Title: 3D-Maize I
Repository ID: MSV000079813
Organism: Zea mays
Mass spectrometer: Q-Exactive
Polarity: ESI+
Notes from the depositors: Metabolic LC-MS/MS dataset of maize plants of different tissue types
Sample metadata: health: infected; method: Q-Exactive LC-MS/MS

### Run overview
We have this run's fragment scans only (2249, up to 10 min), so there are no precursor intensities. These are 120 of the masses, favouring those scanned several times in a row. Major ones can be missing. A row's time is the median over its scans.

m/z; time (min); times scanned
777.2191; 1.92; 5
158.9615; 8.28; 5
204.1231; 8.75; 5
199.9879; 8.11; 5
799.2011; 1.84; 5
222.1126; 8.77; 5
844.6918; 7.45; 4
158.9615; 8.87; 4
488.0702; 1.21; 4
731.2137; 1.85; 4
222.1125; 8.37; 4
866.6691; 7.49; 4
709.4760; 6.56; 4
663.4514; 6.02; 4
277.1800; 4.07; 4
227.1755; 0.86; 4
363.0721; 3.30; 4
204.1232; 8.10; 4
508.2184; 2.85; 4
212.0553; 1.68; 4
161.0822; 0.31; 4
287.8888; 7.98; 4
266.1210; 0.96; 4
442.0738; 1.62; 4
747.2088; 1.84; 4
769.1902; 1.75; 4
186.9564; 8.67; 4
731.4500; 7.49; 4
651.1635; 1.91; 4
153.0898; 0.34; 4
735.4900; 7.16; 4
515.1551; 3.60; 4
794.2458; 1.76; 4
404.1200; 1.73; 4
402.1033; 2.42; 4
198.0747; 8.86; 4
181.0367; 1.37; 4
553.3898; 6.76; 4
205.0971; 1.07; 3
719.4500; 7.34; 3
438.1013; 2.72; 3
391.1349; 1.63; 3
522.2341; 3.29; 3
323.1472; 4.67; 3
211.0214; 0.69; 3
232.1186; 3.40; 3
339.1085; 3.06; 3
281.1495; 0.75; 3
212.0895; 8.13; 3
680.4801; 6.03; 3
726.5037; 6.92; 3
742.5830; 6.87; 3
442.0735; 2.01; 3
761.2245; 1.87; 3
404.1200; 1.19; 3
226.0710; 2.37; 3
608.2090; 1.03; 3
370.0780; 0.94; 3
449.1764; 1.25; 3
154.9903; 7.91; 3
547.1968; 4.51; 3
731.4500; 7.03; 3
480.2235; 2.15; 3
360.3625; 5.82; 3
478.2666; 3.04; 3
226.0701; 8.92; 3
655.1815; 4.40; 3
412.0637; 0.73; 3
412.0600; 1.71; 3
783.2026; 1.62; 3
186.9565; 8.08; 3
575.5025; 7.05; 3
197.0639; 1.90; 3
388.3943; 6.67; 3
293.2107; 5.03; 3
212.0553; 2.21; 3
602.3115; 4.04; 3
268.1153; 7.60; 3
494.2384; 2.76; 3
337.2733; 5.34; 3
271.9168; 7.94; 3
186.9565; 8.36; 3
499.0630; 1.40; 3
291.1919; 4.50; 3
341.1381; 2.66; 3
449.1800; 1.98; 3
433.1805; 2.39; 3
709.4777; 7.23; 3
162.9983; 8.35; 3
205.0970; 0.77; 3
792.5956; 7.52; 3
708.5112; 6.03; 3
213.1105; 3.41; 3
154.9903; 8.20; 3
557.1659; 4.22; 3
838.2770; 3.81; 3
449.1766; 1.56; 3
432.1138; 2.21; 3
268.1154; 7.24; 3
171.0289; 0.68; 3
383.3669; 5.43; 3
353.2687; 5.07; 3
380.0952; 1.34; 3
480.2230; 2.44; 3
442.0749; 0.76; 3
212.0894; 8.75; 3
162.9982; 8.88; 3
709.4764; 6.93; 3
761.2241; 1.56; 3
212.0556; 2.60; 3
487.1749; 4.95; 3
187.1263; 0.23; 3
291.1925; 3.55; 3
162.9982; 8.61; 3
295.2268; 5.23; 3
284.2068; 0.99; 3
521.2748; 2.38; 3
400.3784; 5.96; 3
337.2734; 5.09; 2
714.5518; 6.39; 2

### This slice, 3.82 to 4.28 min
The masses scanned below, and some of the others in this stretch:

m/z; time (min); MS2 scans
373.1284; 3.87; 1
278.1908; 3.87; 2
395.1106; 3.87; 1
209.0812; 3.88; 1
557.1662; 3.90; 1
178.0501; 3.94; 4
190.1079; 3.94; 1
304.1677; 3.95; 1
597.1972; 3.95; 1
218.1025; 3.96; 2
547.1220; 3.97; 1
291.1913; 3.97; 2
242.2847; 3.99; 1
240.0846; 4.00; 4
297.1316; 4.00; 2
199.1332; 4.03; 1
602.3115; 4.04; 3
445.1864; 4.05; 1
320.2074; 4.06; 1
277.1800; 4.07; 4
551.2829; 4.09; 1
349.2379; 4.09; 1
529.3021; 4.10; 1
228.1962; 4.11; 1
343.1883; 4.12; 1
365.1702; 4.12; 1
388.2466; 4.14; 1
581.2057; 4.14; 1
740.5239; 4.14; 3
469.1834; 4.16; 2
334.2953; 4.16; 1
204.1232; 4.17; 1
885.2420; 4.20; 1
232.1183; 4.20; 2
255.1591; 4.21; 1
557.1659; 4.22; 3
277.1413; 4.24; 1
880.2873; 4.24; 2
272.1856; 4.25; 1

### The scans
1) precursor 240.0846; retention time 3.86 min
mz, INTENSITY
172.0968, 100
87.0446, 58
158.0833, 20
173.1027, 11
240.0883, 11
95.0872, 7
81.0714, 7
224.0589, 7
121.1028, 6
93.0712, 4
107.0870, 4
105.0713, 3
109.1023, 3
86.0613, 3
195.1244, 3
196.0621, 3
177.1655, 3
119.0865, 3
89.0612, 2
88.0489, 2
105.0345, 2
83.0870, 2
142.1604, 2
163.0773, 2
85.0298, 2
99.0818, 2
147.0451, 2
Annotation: C9H15NNaO5+; most likely C9H15NO5 as [M+Na]+. No structure assigned. Likely class: Carboxylic acids and derivatives. This ion alone may not settle the call.
Peak assignments: 87.0446 C4H7O2+; 172.0968 C8H14NO3+ (loss of CHNaO2)

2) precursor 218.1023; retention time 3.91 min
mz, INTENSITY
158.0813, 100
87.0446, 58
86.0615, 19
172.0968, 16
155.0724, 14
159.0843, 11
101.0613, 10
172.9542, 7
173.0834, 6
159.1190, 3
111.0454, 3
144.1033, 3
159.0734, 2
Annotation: C9H16NO5+; most likely C9H15NO5 as [M+H]+. No structure assigned. Likely class: Carboxylic acids and derivatives.
Chance of each structure for C9H15NO5 [M+H]+: 0.11 2-[2-acetyloxyethyl(formyl)amino]ethyl acetate, CC(=O)OCCN(C=O)CCOC(C)=O; 0.89 other
Peak assignments: 87.0446 C4H7O2+; 158.0813 C7H12NO3+ (loss of C2H4O2); 172.0968 C8H14NO3+ (loss of CH2O2)

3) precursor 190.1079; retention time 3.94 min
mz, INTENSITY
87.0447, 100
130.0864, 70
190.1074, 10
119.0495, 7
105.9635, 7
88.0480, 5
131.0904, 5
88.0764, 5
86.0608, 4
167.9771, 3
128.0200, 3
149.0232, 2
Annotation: Ion formula C8H16NO4+; adduct and structure open. Likely class: Carboxylic acids and derivatives.
Peak assignments: 87.0447 C4H7O2+; 88.0764 C4H10NO+; 119.0495 C8H7O+; 130.0864 C6H12NO2+ (loss of C2H4O2); 190.1074 C8H16NO4+ (precursor)

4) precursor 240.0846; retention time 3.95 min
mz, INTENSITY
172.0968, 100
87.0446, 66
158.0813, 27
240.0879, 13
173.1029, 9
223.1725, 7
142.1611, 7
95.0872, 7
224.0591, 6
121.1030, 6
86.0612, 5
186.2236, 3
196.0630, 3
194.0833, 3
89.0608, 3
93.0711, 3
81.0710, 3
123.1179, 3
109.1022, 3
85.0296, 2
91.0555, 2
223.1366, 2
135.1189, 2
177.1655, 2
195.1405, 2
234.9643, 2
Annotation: C9H15NNaO5+; most likely C9H15NO5 as [M+Na]+. No structure assigned. This ion alone may not settle the call.
Peak assignments: 86.0612 C4H8NO+; 87.0446 C4H7O2+; 158.0813 C7H12NO3+ (loss of C2H3NaO2); 172.0968 C8H14NO3+ (loss of CHNaO2); 240.0879 C9H15NNaO5+ (precursor)

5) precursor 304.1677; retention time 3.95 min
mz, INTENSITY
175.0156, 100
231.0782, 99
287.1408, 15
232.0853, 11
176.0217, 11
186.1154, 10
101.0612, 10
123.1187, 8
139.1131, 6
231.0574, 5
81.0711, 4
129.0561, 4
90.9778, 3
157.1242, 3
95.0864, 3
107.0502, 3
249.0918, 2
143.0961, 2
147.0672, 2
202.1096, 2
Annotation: Candidate ion formulas, none certain: C14H27NO4P+, score 0.63. Assuming C14H27NO4P+: fragment formulas: 287.1408 C14H24O4P+, 231.0782 C10H16O4P+, 175.0156 C6H8O4P+, 139.1131 C9H15O+, 81.0711 C6H9+.

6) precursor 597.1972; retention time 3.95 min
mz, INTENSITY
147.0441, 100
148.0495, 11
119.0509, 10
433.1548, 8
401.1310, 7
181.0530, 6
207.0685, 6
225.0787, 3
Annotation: Best ion formula, uncertain: C31H33O12+.
Peak assignments: 147.0441 C9H7O2+

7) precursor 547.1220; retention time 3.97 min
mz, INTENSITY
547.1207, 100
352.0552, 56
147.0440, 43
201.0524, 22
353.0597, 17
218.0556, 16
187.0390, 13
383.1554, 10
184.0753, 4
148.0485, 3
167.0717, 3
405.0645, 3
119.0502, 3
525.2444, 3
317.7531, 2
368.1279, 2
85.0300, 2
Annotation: C27H24NaO11+; most likely C27H24O11 as [M+Na]+. No structure assigned.
Peak assignments: 119.0502 C8H7O+; 147.0440 C9H7O2+; 167.0717 C9H11O3+; 187.0390 C11H7O3+; 201.0524 C10H10NaO3+; 218.0556 C10H11NaO4+•; 352.0552 C17H13NaO7+•; 547.1207 C27H24NaO11+ (precursor)

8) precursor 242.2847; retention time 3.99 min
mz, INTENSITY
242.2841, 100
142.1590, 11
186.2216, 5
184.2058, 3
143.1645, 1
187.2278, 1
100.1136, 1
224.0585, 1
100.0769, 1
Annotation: Best structure, with high confidence: Tetrabutylammonium, CCCC[N+](CCCC)(CCCC)CCCC (C16H36N, [M]+).
Chance of each structure for C16H36N [M]+: 0.96 Tetrabutylammonium, CCCC[N+](CCCC)(CCCC)CCCC; 0.04 other
Peak assignments: 142.1590 C9H20N+; 184.2058 C12H26N+ (loss of C4H10); 186.2216 C12H28N+ (loss of C4H8); 242.2841 C16H36N+ (precursor)

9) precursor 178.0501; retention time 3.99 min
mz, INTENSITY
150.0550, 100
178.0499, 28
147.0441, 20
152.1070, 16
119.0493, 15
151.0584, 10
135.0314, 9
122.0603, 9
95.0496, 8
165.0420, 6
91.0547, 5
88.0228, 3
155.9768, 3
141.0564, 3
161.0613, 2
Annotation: Ion formula C9H8NO3+; adduct and structure open.
Peak assignments: 91.0547 C7H7+ (loss of C2HNO3); 95.0496 C6H7O+ (loss of C3HNO2); 119.0493 C8H7O+ (loss of CHNO2); 122.0603 C7H8NO+ (loss of C2O2); 150.0550 C8H8NO2+ (loss of CO); 178.0499 C9H8NO3+ (precursor)

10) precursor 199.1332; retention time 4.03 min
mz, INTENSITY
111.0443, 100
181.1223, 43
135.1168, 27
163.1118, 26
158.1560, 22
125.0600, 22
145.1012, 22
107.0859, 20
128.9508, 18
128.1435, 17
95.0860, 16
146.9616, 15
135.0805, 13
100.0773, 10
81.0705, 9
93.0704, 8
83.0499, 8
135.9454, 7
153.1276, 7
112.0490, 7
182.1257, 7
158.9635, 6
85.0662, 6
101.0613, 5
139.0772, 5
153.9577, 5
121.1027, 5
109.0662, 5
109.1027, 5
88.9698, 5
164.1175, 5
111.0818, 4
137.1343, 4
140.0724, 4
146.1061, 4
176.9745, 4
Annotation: Ion formula C11H19O3+; adduct and structure open.
Peak assignments: 81.0705 C6H9+; 83.0499 C5H7O+; 93.0704 C7H9+; 95.0860 C7H11+; 107.0859 C8H11+ (loss of C3H8O3); 111.0443 C6H7O2+ (loss of C5H12O); 111.0818 C7H11O+ (loss of C4H8O2); 125.0600 C7H9O2+ (loss of C4H10O); 135.0805 C9H11O+; 135.1168 C10H15+ (loss of CH2O2 + H2O); 145.1012 C11H13+ (loss of 3 H2O); 153.1276 C10H17O+ (loss of CH2O2); 163.1118 C11H15O+ (loss of 2 H2O); 181.1223 C11H17O2+ (loss of H2O)

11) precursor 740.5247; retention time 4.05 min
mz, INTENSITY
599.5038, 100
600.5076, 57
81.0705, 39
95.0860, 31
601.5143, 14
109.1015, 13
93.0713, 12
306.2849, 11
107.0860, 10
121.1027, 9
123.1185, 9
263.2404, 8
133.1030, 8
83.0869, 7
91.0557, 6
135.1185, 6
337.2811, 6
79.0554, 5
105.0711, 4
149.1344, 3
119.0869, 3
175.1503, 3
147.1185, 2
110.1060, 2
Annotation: Level 3: PE 36:4 | C41H74NO8P | [M+H]+.
Peak assignments: 79.0554 C6H7+; 81.0705 C6H9+; 95.0860 C7H11+; 107.0860 C8H11+; 109.1015 C8H13+; 599.5038 C39H67O4+

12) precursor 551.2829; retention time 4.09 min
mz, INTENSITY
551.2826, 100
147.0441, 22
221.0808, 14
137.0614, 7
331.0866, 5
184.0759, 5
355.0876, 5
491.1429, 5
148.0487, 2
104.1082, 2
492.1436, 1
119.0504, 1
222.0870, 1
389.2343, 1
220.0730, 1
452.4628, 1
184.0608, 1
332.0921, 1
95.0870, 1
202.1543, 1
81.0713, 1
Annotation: C27H44NaO10+; most likely C27H44O10 as [M+Na]+. No structure assigned. Likely class: Fatty Acyls. This ion alone may not settle the call.
Peak assignments: 119.0504 C8H7O+; 147.0441 C9H7O2+; 221.0808 C12H13O4+; 389.2343 C23H33O5+; 551.2826 C27H44NaO10+ (precursor)

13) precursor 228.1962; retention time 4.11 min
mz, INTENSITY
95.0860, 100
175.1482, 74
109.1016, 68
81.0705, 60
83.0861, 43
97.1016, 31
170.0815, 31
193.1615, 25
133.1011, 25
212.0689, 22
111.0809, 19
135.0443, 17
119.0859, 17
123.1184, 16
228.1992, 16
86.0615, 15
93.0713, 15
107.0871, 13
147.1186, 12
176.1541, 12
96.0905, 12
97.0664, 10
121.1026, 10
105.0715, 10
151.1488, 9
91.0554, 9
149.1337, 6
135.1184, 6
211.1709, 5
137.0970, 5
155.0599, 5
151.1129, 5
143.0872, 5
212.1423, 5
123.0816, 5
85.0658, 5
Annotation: Ion formula C13H26NO2+; adduct and structure open.
Peak assignments: 81.0705 C6H9+; 83.0861 C6H11+; 85.0658 C5H9O+; 91.0554 C7H7+; 95.0860 C7H11+; 97.1016 C7H13+; 109.1016 C8H13+; 111.0809 C7H11O+; 119.0859 C9H11+; 123.0816 C8H11O+; 133.1011 C10H13+; 149.1337 C11H17+; 151.1129 C10H15O+; 151.1488 C11H19+ (loss of C2H7NO2); 175.1482 C13H19+ (loss of 2 H2O + NH3); 211.1709 C13H23O2+ (loss of NH3); 228.1992 C13H26NO2+ (precursor)

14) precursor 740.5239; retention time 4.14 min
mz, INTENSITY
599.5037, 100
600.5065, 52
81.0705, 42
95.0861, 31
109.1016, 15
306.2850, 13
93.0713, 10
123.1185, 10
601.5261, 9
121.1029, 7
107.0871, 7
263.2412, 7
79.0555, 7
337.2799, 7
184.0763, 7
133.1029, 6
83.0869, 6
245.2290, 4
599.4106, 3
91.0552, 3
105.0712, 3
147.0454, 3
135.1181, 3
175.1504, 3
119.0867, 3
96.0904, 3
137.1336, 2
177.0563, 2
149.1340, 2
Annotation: Ion formula C41H75NO8P+; adduct and structure open.
Peak assignments: 81.0705 C6H9+; 95.0861 C7H11+; 109.1016 C8H13+; 184.0763 C12H10NO+; 599.5037 C39H67O4+

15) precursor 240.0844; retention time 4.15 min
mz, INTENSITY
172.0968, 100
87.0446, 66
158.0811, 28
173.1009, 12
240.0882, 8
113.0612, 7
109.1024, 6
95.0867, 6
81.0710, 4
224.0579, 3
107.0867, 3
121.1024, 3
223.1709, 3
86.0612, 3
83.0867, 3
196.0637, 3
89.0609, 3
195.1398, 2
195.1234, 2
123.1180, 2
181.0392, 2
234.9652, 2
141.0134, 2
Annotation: C9H15NNaO5+; most likely C9H15NO5 as [M+Na]+. No structure assigned. This ion alone may not settle the call.
Peak assignments: 87.0446 C4H7O2+; 95.0867 C7H11+; 109.1024 C8H13+; 158.0811 C7H12NO3+ (loss of C2H3NaO2); 172.0968 C8H14NO3+ (loss of CHNaO2)

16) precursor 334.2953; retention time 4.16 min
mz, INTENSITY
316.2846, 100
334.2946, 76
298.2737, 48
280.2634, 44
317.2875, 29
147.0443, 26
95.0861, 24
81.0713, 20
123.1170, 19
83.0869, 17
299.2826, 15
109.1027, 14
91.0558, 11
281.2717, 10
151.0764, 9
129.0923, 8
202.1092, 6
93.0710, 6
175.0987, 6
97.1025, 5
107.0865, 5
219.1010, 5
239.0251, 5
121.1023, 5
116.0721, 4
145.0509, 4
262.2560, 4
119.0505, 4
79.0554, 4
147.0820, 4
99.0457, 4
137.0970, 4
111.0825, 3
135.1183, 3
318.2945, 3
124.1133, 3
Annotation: C18H40NO4+; most likely C18H39NO4 as [M+H]+. No structure assigned.
Peak assignments: 79.0554 C6H7+; 93.0710 C7H9+; 95.0861 C7H11+; 107.0865 C8H11+; 121.1023 C9H13+; 123.1170 C9H15+; 129.0923 C7H13O2+; 280.2634 C18H34NO+ (loss of 3 H2O); 298.2737 C18H36NO2+ (loss of 2 H2O); 316.2846 C18H38NO3+ (loss of H2O); 334.2946 C18H40NO4+ (precursor)

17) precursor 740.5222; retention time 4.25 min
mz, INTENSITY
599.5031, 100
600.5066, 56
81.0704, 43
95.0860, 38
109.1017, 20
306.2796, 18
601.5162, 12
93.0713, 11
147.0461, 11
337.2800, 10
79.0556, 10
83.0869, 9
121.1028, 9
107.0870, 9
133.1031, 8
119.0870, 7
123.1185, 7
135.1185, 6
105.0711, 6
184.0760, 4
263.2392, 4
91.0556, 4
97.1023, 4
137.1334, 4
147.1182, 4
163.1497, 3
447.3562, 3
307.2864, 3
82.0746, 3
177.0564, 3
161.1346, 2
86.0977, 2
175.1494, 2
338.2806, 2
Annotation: PE 36:4, C41H74NO8P, [M+H]+; phosphatidylethanolamine by its class-specific fragments.
Peak assignments: 81.0704 C6H9+; 95.0860 C7H11+; 105.0711 C8H9+; 109.1017 C8H13+; 306.2796 C20H36NO+; 599.5031 C39H67O4+

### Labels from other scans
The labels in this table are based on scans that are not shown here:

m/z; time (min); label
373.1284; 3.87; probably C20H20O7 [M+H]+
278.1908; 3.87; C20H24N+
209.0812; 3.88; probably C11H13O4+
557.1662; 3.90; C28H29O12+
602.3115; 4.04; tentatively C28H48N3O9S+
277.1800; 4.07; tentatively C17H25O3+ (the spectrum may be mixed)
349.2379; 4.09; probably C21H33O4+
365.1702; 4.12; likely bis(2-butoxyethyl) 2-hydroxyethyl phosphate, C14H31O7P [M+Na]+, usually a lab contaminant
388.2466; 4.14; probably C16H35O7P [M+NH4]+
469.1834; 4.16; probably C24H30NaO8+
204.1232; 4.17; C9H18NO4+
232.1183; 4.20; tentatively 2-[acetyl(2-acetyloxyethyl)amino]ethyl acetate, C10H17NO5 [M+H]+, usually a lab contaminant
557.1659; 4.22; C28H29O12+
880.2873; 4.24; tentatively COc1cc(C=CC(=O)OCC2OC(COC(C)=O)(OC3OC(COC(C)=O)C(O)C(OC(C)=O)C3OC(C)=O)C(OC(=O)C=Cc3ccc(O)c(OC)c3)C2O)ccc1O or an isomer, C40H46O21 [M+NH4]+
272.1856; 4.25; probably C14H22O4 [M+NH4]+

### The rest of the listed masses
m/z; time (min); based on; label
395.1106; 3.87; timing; probably [M+Na]+ of the molecule that gives 373.1284 (C20H20O7)
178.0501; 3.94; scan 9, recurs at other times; C9H8NO3+ (perhaps background, or a peak's tail)
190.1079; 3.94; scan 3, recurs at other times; C8H16NO4+ (perhaps background, or a peak's tail)
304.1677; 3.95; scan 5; unknown
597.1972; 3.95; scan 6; tentatively C31H33O12+
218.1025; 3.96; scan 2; probably C9H15NO5 [M+H]+
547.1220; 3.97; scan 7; probably C27H24O11 [M+Na]+
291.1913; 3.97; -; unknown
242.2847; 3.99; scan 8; Tetrabutylammonium, C16H36N [M]+, usually a lab contaminant
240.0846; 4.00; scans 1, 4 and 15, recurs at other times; probably C9H15NO5 [M+Na]+ (perhaps background, or a peak's tail)
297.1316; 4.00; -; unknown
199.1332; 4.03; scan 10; C11H19O3+
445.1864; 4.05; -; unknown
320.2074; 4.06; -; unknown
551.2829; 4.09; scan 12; probably C27H44O10 [M+Na]+
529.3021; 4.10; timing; probably [M+H]+ of the molecule that gives 551.2829 (C27H44O10)
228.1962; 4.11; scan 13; C13H26NO2+
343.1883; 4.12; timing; probably [M+H]+ of the molecule that gives 365.1702 (likely bis(2-butoxyethyl) 2-hydroxyethyl phosphate), usually a lab contaminant
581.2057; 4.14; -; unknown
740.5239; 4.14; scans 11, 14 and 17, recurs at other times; PE 36:4, C41H74NO8P [M+H]+ (perhaps background, or a peak's tail)
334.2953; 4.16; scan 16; probably C18H39NO4 [M+H]+
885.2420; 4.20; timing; probably [M+Na]+ of the molecule that gives 880.2873 (C40H46O21)
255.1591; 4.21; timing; probably [M+H]+ of the molecule that gives 272.1856 (C14H22O4)
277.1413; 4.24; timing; probably [M+Na]+ of the molecule that gives 272.1856 (C14H22O4)

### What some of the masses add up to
- At 3.87 min, 2 masses probably come from one molecule, C20H20O7: 373.1284 [M+H]+ and 395.1106 [M+Na]+.
- At 4.09 min, 2 masses probably come from one molecule, C27H44O10: 551.2829 [M+Na]+ and 529.3021 [M+H]+.
- At 4.12 min, 2 masses probably come from one molecule, likely bis(2-butoxyethyl) 2-hydroxyethyl phosphate (C14H31O7P), usually a lab contaminant: 365.1702 [M+Na]+ and 343.1883 [M+H]+.
- At 4.24 min, 2 masses probably come from one molecule, tentatively COc1cc(C=CC(=O)OCC2OC(COC(C)=O)(OC3OC(COC(C)=O)C(O)C(OC(C)=O)C3OC(C)=O)C(OC(=O)C=Cc3ccc(O)c(OC)c3)C2O)ccc1O or an isomer (C40H46O21): 880.2873 [M+NH4]+ and 885.2420 [M+Na]+.
- At 4.25 min, 3 masses probably come from one molecule, C14H22O4: 272.1856 [M+NH4]+, 255.1591 [M+H]+ and 277.1413 [M+Na]+.